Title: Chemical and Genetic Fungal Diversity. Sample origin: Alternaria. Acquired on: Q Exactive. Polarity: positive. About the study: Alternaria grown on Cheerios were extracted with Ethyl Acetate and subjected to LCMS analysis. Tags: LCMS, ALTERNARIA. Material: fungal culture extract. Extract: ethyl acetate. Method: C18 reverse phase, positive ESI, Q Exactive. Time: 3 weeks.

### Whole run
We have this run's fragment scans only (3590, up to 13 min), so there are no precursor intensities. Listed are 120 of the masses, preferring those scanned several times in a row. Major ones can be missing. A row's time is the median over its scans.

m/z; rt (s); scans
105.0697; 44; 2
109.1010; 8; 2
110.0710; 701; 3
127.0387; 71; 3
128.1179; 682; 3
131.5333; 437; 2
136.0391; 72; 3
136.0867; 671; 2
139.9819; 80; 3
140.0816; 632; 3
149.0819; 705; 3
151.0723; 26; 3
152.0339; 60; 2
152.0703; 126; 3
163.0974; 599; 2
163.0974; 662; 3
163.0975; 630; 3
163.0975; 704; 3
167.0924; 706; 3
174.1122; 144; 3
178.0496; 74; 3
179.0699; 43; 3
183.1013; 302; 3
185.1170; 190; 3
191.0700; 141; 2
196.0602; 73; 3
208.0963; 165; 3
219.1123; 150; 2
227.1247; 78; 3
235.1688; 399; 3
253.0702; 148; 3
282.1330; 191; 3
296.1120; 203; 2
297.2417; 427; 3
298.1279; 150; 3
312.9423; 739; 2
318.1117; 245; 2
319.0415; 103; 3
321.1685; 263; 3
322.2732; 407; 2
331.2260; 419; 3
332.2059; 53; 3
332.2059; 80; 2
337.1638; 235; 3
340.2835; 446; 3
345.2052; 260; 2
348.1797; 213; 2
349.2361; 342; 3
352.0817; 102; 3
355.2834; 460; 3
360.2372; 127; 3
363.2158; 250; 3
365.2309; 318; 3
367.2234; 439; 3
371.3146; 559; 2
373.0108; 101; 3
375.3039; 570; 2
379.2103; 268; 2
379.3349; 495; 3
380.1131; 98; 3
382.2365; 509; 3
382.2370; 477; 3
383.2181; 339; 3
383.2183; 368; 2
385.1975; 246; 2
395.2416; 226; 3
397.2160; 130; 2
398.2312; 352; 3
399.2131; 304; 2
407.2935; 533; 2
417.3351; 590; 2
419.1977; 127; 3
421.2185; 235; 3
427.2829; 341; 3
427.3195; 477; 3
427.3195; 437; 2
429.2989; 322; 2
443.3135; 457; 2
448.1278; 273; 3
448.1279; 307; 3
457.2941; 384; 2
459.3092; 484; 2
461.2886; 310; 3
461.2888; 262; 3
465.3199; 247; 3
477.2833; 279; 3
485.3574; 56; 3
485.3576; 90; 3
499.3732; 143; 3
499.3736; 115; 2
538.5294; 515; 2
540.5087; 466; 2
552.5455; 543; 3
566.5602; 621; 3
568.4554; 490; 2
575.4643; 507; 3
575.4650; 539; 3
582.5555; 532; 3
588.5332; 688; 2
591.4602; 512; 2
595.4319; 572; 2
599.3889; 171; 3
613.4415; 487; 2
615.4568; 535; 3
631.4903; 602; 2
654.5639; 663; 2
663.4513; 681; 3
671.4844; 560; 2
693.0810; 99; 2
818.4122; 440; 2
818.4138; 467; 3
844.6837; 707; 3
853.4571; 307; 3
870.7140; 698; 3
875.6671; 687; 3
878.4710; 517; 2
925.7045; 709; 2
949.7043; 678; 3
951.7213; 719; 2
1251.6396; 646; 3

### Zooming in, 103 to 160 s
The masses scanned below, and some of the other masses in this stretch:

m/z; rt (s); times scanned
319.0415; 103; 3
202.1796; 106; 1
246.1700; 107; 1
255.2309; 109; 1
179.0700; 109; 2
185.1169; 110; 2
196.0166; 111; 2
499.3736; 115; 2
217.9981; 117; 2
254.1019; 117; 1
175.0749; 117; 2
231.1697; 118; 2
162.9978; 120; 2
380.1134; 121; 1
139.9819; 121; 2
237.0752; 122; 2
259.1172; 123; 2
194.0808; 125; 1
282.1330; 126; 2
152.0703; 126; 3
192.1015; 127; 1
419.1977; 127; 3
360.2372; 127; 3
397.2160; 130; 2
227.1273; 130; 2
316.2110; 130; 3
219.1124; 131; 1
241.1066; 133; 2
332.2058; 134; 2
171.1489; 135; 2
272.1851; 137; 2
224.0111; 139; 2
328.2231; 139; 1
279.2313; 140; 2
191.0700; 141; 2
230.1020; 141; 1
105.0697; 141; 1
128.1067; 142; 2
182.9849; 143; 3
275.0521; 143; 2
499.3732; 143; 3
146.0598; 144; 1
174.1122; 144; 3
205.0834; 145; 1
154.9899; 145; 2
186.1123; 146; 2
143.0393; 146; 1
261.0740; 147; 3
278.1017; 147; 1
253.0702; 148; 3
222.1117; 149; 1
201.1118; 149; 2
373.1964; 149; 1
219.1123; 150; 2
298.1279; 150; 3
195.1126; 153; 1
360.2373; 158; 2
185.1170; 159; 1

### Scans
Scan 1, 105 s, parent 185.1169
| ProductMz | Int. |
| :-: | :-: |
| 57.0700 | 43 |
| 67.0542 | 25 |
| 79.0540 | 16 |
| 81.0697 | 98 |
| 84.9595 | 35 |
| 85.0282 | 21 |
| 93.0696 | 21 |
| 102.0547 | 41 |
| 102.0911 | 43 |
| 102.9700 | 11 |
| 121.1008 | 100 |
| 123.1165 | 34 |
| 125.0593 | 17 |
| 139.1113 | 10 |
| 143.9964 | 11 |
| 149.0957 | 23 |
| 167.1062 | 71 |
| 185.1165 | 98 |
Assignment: C10H17O3+; most likely C10H16O3 as [M+H]+. No structure assigned. Confidence 0.91.
Assigned peaks:
185.1165: C10H17O3+ (precursor)
167.1062: C10H15O2+ (loss of H2O)
149.0957: C10H13O+ (loss of 2 H2O)
139.1113: C9H15O+ (loss of CH2O2)
125.0593: C7H9O2+ (loss of C3H8O)
123.1165: C9H15+ (loss of CH2O3)
93.0696: C7H9+ (loss of C3H8O3)
85.0282: C4H5O2+ (loss of C6H12O)
81.0697: C6H9+ (loss of C4H8O3)
79.0540: C6H7+ (loss of C4H10O3)
67.0542: C5H7+ (loss of C5H10O3)
57.0700: C4H9+ (loss of C6H8O3)

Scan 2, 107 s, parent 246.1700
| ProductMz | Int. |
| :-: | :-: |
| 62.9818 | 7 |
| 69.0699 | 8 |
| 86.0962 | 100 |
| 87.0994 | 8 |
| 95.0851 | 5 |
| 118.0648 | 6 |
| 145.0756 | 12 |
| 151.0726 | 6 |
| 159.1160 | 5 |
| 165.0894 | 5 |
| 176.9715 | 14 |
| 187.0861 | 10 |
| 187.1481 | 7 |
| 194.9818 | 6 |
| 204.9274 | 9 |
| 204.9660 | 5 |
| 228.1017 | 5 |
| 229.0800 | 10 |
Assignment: The ion is C12H24NO4+. Confidence 0.95.
Assigned peaks:
118.0648: C8H8N+
95.0851: C7H11+ (loss of C5H13NO4)
86.0962: C5H12N+ (loss of C7H12O4)
69.0699: C5H9+ (loss of C7H15NO4)

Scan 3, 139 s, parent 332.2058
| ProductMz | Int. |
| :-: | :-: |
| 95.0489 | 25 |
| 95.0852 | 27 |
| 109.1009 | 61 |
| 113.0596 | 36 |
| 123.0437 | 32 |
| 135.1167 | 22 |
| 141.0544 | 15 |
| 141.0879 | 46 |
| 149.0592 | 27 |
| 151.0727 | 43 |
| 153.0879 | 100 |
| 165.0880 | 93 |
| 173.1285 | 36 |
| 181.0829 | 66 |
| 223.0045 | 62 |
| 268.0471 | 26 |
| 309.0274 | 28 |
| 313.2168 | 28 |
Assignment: Best ion formula, uncertain: C16H30NO6+. This scan alone may not settle the call. Some main peaks are unassigned, so the spectrum may be mixed.

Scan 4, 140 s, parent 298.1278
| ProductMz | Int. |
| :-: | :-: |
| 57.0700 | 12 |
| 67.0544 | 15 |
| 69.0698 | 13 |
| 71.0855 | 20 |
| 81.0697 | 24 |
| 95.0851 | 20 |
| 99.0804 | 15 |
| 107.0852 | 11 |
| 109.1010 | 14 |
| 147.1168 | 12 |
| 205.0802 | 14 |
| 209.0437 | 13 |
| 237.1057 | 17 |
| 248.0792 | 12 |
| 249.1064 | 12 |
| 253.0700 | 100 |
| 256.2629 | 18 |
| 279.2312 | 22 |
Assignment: Best ion formula, uncertain: C14H20NO6+. Confidence 0.63.
Assigned peaks:
253.0700: C12H13O6+ (loss of C2H7N)
209.0437: C10H9O5+ (loss of C4H11NO)
147.1168: C11H15+ (loss of C3H5NO6)
109.1010: C8H13+ (loss of C6H7NO6)
107.0852: C8H11+ (loss of C6H9NO6)
99.0804: C6H11O+ (loss of C8H9NO5)
95.0851: C7H11+
81.0697: C6H9+
71.0855: C5H11+
69.0698: C5H9+
67.0544: C5H7+
57.0700: C4H9+

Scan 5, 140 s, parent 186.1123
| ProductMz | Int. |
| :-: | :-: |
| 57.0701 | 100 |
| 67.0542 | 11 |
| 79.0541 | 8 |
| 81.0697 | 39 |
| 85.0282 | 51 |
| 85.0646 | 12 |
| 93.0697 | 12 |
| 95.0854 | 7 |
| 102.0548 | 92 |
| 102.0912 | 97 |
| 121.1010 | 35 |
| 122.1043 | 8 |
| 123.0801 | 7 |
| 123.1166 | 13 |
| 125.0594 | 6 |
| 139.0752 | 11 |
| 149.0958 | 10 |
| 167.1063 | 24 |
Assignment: C9H16NO3+; most likely C9H15NO3 as [M+H]+. No structure assigned. Confidence 0.83.
Assigned peaks:
139.0752: C8H11O2+ (loss of CH5NO)
125.0594: C7H9O2+ (loss of C2H7NO)
123.0801: C8H11O+ (loss of CH5NO2)
102.0912: C5H12NO+ (loss of C4H4O2)
102.0548: C4H8NO2+ (loss of C5H8O)
95.0854: C7H11+ (loss of C2H5NO3)
93.0697: C7H9+ (loss of C2H7NO3)
85.0646: C5H9O+ (loss of C4H7NO2)
85.0282: C4H5O2+ (loss of C5H11NO)
81.0697: C6H9+ (loss of C3H7NO3)
79.0541: C6H7+ (loss of C3H9NO3)
67.0542: C5H7+ (loss of C4H9NO3)
57.0701: C4H9+ (loss of C5H7NO3)
Possible structures for C9H15NO3 [M+H]+ (probability):
CC(=O)CC(=O)NC(=O)CC(C)C (in silico): 0.07
2-methyl-N-(3-oxobutanoyl)butanamide, CCC(C)C(=O)NC(=O)CC(C)=O: 0.06
N-(3-oxobutanoyl)pentanamide, CCCCC(=O)NC(=O)CC(C)=O: 0.04
other: 0.83

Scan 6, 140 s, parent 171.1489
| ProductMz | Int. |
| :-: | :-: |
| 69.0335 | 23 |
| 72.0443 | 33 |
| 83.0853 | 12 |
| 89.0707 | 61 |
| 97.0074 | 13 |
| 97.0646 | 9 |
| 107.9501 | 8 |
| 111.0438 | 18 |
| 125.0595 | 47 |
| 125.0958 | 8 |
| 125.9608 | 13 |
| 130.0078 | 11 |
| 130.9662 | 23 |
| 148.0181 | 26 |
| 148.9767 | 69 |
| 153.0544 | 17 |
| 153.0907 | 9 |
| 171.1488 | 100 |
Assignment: Best ion formula, uncertain: C9H19N2O+.

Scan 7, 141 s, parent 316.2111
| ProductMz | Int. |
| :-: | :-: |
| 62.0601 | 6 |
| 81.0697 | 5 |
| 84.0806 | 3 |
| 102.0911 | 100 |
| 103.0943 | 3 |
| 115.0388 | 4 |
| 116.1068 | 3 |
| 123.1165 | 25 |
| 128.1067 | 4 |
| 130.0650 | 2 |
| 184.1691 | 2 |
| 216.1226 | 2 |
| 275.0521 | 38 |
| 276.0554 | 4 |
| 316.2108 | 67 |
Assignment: C16H30NO5+; most likely C16H29NO5 as [M+H]+. No structure assigned. Confidence 0.88. Likely class: Fatty Acyls.
Assigned peaks:
316.2108: C16H30NO5+ (precursor)
123.1165: C9H15+ (loss of C7H15NO5)
115.0388: C5H7O3+
102.0911: C5H12NO+
81.0697: C6H9+
62.0601: C2H8NO+
Possible structures for C16H29NO5 [M+H]+ (probability):
COC(=O)CCC(=O)OCCN1C(C)(C)CC(O)CC1(C)C: 0.11
CC1(C)CC(OC(=O)CCCC(=O)O)CC(C)(C)N1CCO (in silico): 0.03
COC(=O)CCC(=O)OC1CC(C)(C)N(CCO)C(C)(C)C1 (in silico): 0.03
other: 0.83

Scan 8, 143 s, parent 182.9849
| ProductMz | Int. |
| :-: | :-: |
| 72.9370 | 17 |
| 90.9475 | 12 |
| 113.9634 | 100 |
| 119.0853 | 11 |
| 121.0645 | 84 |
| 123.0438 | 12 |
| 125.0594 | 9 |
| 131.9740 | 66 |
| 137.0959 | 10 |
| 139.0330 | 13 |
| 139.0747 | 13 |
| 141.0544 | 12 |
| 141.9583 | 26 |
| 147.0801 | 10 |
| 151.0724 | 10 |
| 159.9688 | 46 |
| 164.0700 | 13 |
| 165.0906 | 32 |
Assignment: Reads as iron adduct ion (FeC5H7N2O2+). This scan alone may not settle the call. Confidence 0.92.

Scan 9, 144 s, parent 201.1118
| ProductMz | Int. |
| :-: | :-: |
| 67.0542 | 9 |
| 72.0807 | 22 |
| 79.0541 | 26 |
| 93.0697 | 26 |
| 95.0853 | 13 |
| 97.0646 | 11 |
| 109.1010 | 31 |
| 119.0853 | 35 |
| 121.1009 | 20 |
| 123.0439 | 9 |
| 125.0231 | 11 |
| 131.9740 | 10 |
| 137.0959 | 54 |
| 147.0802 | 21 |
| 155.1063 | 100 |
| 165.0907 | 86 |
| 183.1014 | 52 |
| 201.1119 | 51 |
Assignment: C10H17O4+; most likely C10H16O4 as [M+H]+. No structure assigned. Confidence 0.93.
Assigned peaks:
201.1119: C10H17O4+ (precursor)
183.1014: C10H15O3+ (loss of H2O)
165.0907: C10H13O2+ (loss of 2 H2O)
155.1063: C9H15O2+ (loss of CH2O2)
147.0802: C10H11O+ (loss of 3 H2O)
137.0959: C9H13O+ (loss of CH2O2 + H2O)
123.0439: C7H7O2+
119.0853: C9H11+
109.1010: C8H13+ (loss of C2H4O4)
97.0646: C6H9O+ (loss of C4H8O3)
95.0853: C7H11+ (loss of C3H6O4)
93.0697: C7H9+ (loss of C3H8O4)
79.0541: C6H7+ (loss of C4H10O4)
67.0542: C5H7+ (loss of C5H10O4)

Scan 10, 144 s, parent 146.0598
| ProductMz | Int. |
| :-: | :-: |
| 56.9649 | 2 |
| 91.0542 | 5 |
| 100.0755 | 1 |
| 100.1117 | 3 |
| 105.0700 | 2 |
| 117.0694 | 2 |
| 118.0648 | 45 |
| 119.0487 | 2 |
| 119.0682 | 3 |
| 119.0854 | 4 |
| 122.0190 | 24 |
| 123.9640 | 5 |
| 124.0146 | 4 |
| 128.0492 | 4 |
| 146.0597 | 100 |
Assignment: Best ion formula, uncertain: C9H8NO+. Confidence 0.88.
Assigned peaks:
146.0597: C9H8NO+ (precursor)
128.0492: C9H6N+ (loss of H2O)
118.0648: C8H8N+ (loss of CO)
91.0542: C7H7+ (loss of C2HNO)

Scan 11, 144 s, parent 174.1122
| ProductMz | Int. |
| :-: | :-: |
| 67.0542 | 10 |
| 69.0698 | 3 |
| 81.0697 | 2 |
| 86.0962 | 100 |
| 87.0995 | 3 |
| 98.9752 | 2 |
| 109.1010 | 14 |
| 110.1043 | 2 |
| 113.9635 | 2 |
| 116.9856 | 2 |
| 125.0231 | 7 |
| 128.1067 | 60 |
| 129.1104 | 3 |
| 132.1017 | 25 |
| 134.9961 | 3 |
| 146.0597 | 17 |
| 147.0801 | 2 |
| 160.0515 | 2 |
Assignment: Tentative: N-acetyl-l-leucine (C8H15NO3, [M+H]+), CC(=O)NC(CC(C)C)C(=O)O, or a close isomer. The spectrum does not separate it from N-Acetyl-D-allo-isoleucine (CCC(C)C(N=C(C)O)C(=O)O).
Assigned peaks:
132.1017: C6H14NO2+ (loss of C2H2O)
128.1067: C7H14NO+ (loss of CH2O2)
86.0962: C5H12N+ (loss of C3H4O3)

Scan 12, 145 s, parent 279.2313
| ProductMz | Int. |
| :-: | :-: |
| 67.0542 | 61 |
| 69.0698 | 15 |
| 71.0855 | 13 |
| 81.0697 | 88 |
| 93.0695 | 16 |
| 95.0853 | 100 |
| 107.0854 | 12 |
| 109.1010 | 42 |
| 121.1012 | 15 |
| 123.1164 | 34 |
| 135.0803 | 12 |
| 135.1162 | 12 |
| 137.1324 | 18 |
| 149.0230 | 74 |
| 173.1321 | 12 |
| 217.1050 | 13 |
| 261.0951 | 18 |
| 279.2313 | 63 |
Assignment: The ion is C18H31O2+. Confidence 1.00.
Assigned peaks:
279.2313: C18H31O2+ (precursor)
137.1324: C10H17+ (loss of C8H14O2)
135.1162: C10H15+ (loss of C8H16O2)
135.0803: C9H11O+ (loss of C9H20O)
123.1164: C9H15+ (loss of C9H16O2)
109.1010: C8H13+ (loss of C10H18O2)
107.0854: C8H11+ (loss of C10H20O2)
95.0853: C7H11+ (loss of C11H20O2)
93.0695: C7H9+ (loss of C11H22O2)
81.0697: C6H9+ (loss of C12H22O2)
71.0855: C5H11+
69.0698: C5H9+
67.0542: C5H7+

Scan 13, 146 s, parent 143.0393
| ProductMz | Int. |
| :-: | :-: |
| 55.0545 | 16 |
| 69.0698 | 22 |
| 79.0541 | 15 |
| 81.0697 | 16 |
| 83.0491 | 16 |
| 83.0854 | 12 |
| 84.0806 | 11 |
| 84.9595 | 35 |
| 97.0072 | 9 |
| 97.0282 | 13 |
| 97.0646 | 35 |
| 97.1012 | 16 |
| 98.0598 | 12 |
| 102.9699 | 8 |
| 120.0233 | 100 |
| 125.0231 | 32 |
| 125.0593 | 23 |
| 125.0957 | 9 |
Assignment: Small ions: 98.0598 C5H8NO+, 97.0646 C6H9O+, 83.0491 C5H7O+, 81.0697 C6H9+, 79.0541 C6H7+, 69.0698 C5H9+.

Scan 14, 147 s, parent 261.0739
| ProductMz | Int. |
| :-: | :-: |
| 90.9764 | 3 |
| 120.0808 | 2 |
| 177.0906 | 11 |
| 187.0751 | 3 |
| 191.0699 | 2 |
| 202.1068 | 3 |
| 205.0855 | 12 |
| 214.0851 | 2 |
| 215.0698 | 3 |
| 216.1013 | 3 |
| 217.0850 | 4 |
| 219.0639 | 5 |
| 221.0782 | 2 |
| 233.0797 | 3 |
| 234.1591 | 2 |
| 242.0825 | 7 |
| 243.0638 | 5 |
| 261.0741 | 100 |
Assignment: Neutral losses: H2O to 243.0638, CO to 233.0797, C2H2O to 219.0639, CO2 to 217.0850.

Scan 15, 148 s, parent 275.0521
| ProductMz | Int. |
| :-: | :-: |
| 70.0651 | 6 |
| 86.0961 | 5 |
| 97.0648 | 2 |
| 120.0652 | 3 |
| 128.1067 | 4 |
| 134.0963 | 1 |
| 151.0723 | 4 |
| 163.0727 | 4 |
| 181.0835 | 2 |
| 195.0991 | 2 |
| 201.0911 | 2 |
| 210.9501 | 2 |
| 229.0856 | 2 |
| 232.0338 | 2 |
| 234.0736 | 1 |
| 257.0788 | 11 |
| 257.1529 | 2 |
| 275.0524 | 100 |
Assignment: Small ions: 120.0652 C4H10NO3+, 97.0648 C6H9O+, 70.0651 C4H8N+.

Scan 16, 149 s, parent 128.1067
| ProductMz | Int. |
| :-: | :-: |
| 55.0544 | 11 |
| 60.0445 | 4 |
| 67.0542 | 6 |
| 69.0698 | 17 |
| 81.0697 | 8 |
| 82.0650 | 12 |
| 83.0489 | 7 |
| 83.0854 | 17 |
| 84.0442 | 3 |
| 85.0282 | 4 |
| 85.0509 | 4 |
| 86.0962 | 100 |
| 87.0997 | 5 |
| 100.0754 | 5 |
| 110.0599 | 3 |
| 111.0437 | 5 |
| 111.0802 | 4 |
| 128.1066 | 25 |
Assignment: The ion is C7H14NO+. Confidence 1.00.
Assigned peaks:
128.1066: C7H14NO+ (precursor)
111.0802: C7H11O+ (loss of NH3)
100.0754: C5H10NO+ (loss of C2H4)
86.0962: C5H12N+ (loss of C2H2O)
83.0854: C6H11+ (loss of CH3NO)
83.0489: C5H7O+ (loss of C2H7N)
82.0650: C5H8N+ (loss of C2H6O)
81.0697: C6H9+ (loss of CH5NO)
69.0698: C5H9+ (loss of C2H5NO)
67.0542: C5H7+ (loss of C2H7NO)
60.0445: C2H6NO+ (loss of C5H8)
55.0544: C4H7+ (loss of C3H7NO)
Possible structures (probability):
3-Amino-5-methylhexanoic acid, CC(C)CC(N)CC(=O)O as [M+H-H2O]+: 0.24
4-butylazetidin-2-one, CCCCC1CC(=O)N1 as [M+H]+: 0.05
3-Amino-4-methylhexanoic acid, CCC(C)C(N)CC(=O)O as [M+H-H2O]+: 0.04
4-(2-methylpropyl)azetidin-2-one, CC(C)CC1CC(=O)N1 as [M+H]+: 0.03
other: 0.64

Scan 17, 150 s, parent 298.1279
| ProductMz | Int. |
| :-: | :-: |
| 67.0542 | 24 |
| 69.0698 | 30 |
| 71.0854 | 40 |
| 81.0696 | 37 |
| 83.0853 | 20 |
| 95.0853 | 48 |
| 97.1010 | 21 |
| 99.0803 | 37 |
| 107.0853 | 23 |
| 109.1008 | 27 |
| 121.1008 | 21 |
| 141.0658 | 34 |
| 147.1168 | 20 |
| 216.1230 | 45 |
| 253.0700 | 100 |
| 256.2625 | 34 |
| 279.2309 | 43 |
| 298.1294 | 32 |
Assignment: Best ion formula, uncertain: C14H20NO6+. Confidence 0.63.
Assigned peaks:
298.1294: C14H20NO6+ (precursor)
253.0700: C12H13O6+ (loss of C2H7N)
216.1230: C10H18NO4+ (loss of C4H2O2)
147.1168: C11H15+ (loss of C3H5NO6)
109.1008: C8H13+ (loss of C6H7NO6)
107.0853: C8H11+ (loss of C6H9NO6)
99.0803: C6H11O+ (loss of C8H9NO5)
97.1010: C7H13+
95.0853: C7H11+
83.0853: C6H11+
81.0696: C6H9+
71.0854: C5H11+
69.0698: C5H9+
67.0542: C5H7+

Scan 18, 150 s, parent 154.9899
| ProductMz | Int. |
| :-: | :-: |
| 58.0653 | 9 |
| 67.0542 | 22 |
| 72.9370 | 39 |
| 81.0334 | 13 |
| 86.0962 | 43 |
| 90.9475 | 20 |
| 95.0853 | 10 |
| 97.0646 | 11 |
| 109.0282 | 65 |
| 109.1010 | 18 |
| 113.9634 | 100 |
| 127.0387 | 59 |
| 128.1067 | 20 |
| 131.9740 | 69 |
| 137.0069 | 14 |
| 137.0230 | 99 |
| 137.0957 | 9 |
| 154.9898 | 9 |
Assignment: Reads as iron adduct ion (FeC4H7N2O+). Confidence 0.93.

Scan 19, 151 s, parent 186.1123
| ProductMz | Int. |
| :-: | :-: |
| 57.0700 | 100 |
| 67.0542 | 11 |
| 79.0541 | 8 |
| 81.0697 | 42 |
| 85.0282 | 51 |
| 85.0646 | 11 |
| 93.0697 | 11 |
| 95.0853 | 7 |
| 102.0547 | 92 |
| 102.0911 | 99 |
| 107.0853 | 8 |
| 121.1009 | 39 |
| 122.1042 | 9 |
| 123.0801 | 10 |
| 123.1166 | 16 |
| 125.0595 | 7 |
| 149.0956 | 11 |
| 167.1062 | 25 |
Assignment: C9H16NO3+; most likely C9H15NO3 as [M+H]+. No structure assigned. Confidence 0.83.
Assigned peaks:
125.0595: C7H9O2+ (loss of C2H7NO)
123.0801: C8H11O+ (loss of CH5NO2)
107.0853: C8H11+ (loss of CH5NO3)
102.0911: C5H12NO+ (loss of C4H4O2)
102.0547: C4H8NO2+ (loss of C5H8O)
95.0853: C7H11+ (loss of C2H5NO3)
93.0697: C7H9+ (loss of C2H7NO3)
85.0646: C5H9O+ (loss of C4H7NO2)
85.0282: C4H5O2+ (loss of C5H11NO)
81.0697: C6H9+ (loss of C3H7NO3)
79.0541: C6H7+ (loss of C3H9NO3)
67.0542: C5H7+ (loss of C4H9NO3)
57.0700: C4H9+ (loss of C5H7NO3)
Possible structures for C9H15NO3 [M+H]+ (probability):
CC(=O)CC(=O)NC(=O)CC(C)C (in silico): 0.07
2-methyl-N-(3-oxobutanoyl)butanamide, CCC(C)C(=O)NC(=O)CC(C)=O: 0.06
N-(3-oxobutanoyl)pentanamide, CCCCC(=O)NC(=O)CC(C)=O: 0.04
other: 0.83

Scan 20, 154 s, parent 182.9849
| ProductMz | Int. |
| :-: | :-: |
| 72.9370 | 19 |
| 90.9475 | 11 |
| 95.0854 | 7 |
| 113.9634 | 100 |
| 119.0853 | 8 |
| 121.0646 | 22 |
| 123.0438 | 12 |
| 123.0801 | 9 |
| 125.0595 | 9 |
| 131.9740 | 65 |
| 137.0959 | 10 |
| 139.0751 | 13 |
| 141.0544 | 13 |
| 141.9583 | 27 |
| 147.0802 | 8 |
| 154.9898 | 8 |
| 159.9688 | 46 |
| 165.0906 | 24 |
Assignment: Reads as iron adduct ion (FeC5H7N2O2+). This scan alone may not settle the call. Confidence 0.92.

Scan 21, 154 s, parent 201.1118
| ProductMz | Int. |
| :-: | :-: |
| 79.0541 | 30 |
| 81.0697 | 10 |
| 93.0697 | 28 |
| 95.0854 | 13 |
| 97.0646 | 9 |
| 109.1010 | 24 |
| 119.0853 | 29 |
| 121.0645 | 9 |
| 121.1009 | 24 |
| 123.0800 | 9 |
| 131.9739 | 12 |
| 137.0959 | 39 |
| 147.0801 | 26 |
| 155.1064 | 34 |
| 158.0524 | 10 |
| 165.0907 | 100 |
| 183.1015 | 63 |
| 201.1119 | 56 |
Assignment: The ion is C10H17O4+. Confidence 1.00.
Assigned peaks:
201.1119: C10H17O4+ (precursor)
183.1015: C10H15O3+ (loss of H2O)
165.0907: C10H13O2+ (loss of 2 H2O)
155.1064: C9H15O2+ (loss of CH2O2)
147.0801: C10H11O+ (loss of 3 H2O)
137.0959: C9H13O+ (loss of CH2O2 + H2O)
123.0800: C8H11O+ (loss of C2H6O3)
121.0645: C8H9O+
119.0853: C9H11+
109.1010: C8H13+ (loss of C2H4O4)
97.0646: C6H9O+ (loss of C4H8O3)
95.0854: C7H11+ (loss of C3H6O4)
93.0697: C7H9+ (loss of C3H8O4)
81.0697: C6H9+ (loss of C4H8O4)
79.0541: C6H7+ (loss of C4H10O4)

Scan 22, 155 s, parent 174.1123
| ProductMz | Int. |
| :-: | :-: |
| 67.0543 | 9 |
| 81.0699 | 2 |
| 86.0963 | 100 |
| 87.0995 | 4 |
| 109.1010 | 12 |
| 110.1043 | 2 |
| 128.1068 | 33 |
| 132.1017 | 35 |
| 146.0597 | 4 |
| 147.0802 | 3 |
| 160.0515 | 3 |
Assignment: Neutral formula C8H15NO3 ([M+H]+); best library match N-acetyl-l-leucine, SMILES CC(=O)NC(CC(C)C)C(=O)O. Alternative with the same formula: N-Acetyl-D-allo-isoleucine (CCC(C)C(N=C(C)O)C(=O)O).
Assigned peaks:
132.1017: C6H14NO2+ (loss of C2H2O)
128.1068: C7H14NO+ (loss of CH2O2)
86.0963: C5H12N+ (loss of C3H4O3)

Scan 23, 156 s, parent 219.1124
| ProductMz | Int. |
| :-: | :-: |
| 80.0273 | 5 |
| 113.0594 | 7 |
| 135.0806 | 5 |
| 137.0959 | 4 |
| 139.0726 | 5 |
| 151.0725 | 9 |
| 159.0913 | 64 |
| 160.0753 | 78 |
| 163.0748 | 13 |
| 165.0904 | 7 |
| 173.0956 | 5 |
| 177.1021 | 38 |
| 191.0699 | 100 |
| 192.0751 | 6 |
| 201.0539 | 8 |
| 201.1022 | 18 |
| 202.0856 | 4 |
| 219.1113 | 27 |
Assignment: C12H15N2O2+; most likely C12H14N2O2 as [M+H]+. No structure assigned. Confidence 0.95.
Assigned peaks:
219.1113: C12H15N2O2+ (precursor)
202.0856: C12H12NO2+ (loss of NH3)
201.1022: C12H13N2O+ (loss of H2O)
177.1021: C10H13N2O+ (loss of C2H2O)
165.0904: C10H13O2+ (loss of C2H2N2)
163.0748: C10H11O2+ (loss of C2H4N2)
160.0753: C10H10NO+ (loss of C2H5NO)
159.0913: C10H11N2+ (loss of C2H4O2)
137.0959: C9H13O+ (loss of C3H2N2O)
135.0806: C9H11O+ (loss of C3H4N2O)
113.0594: C6H9O2+ (loss of C6H6N2)

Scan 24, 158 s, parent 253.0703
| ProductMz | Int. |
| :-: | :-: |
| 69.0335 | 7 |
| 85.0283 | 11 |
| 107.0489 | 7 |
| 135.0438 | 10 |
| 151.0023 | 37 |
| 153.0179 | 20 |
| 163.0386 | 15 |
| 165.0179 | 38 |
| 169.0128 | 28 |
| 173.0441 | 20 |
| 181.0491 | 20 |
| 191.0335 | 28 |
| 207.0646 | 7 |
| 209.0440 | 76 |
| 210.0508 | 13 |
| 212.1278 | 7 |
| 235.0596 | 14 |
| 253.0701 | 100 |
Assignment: The ion is C12H13O6+. Confidence 0.99.
Assigned peaks:
253.0701: C12H13O6+ (precursor)
235.0596: C12H11O5+ (loss of H2O)
209.0440: C10H9O5+ (loss of C2H4O)
207.0646: C11H11O4+ (loss of CH2O2)
191.0335: C10H7O4+ (loss of C2H6O2)
181.0491: C9H9O4+ (loss of C3H4O2)
173.0441: C7H9O5+ (loss of C5H4O)
169.0128: C7H5O5+ (loss of C5H8O)
165.0179: C8H5O4+ (loss of C4H8O2)
163.0386: C9H7O3+ (loss of C3H6O3)
153.0179: C7H5O4+ (loss of C5H8O2)
135.0438: C8H7O2+ (loss of C4H6O4)
107.0489: C7H7O+ (loss of C5H6O5)
85.0283: C4H5O2+ (loss of C8H8O4)
69.0335: C4H5O+ (loss of C8H8O5)

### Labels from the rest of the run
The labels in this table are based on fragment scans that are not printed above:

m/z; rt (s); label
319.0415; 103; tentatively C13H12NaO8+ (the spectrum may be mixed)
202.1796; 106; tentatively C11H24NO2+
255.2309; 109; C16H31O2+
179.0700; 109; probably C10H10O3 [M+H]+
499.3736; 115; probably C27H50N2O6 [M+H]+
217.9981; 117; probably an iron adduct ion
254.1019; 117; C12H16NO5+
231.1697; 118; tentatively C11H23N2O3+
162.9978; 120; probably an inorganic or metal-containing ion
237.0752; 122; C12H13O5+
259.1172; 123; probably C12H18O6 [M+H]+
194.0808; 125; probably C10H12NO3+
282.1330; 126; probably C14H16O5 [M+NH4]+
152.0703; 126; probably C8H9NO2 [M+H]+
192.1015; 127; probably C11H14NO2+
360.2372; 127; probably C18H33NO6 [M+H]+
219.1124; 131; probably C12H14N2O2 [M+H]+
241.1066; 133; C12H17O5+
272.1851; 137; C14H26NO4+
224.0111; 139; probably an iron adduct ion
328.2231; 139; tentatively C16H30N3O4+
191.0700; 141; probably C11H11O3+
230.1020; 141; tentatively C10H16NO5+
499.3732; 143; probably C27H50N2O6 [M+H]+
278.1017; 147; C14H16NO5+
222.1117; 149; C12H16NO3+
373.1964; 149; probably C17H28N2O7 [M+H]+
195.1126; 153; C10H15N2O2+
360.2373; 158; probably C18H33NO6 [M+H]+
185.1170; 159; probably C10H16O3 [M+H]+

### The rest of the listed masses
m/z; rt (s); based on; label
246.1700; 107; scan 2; C12H24NO4+
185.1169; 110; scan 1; probably C10H16O3 [M+H]+
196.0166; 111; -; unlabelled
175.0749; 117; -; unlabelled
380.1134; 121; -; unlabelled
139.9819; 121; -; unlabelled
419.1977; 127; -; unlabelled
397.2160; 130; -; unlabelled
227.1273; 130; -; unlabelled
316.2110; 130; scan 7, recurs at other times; probably C16H29NO5 [M+H]+ (perhaps background, or a peak's tail)
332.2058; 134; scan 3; tentatively C16H30NO6+ (the spectrum may be mixed)
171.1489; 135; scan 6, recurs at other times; tentatively C9H19N2O+ (perhaps background, or a peak's tail)
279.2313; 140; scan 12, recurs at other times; C18H31O2+ (perhaps background, or a peak's tail)
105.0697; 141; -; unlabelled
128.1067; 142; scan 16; C7H14NO+
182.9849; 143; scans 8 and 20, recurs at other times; probably an iron adduct ion (perhaps background, or a peak's tail)
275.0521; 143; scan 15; unlabelled
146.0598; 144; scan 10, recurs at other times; tentatively C9H8NO+ (perhaps background, or a peak's tail)
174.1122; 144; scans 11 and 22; putatively N-acetyl-l-leucine or an isomer, C8H15NO3 [M+H]+
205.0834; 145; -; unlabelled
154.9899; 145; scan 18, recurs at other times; probably an iron adduct ion (perhaps background, or a peak's tail)
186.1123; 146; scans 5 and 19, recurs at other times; probably C9H15NO3 [M+H]+ (perhaps background, or a peak's tail)
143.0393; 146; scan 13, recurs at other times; unlabelled (perhaps background, or a peak's tail)
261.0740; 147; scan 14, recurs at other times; unlabelled (perhaps background, or a peak's tail)
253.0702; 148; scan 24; C12H13O6+
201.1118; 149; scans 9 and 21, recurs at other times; probably C10H16O4 [M+H]+ (perhaps background, or a peak's tail)
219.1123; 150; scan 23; probably C12H14N2O2 [M+H]+
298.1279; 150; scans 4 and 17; tentatively C14H20NO6+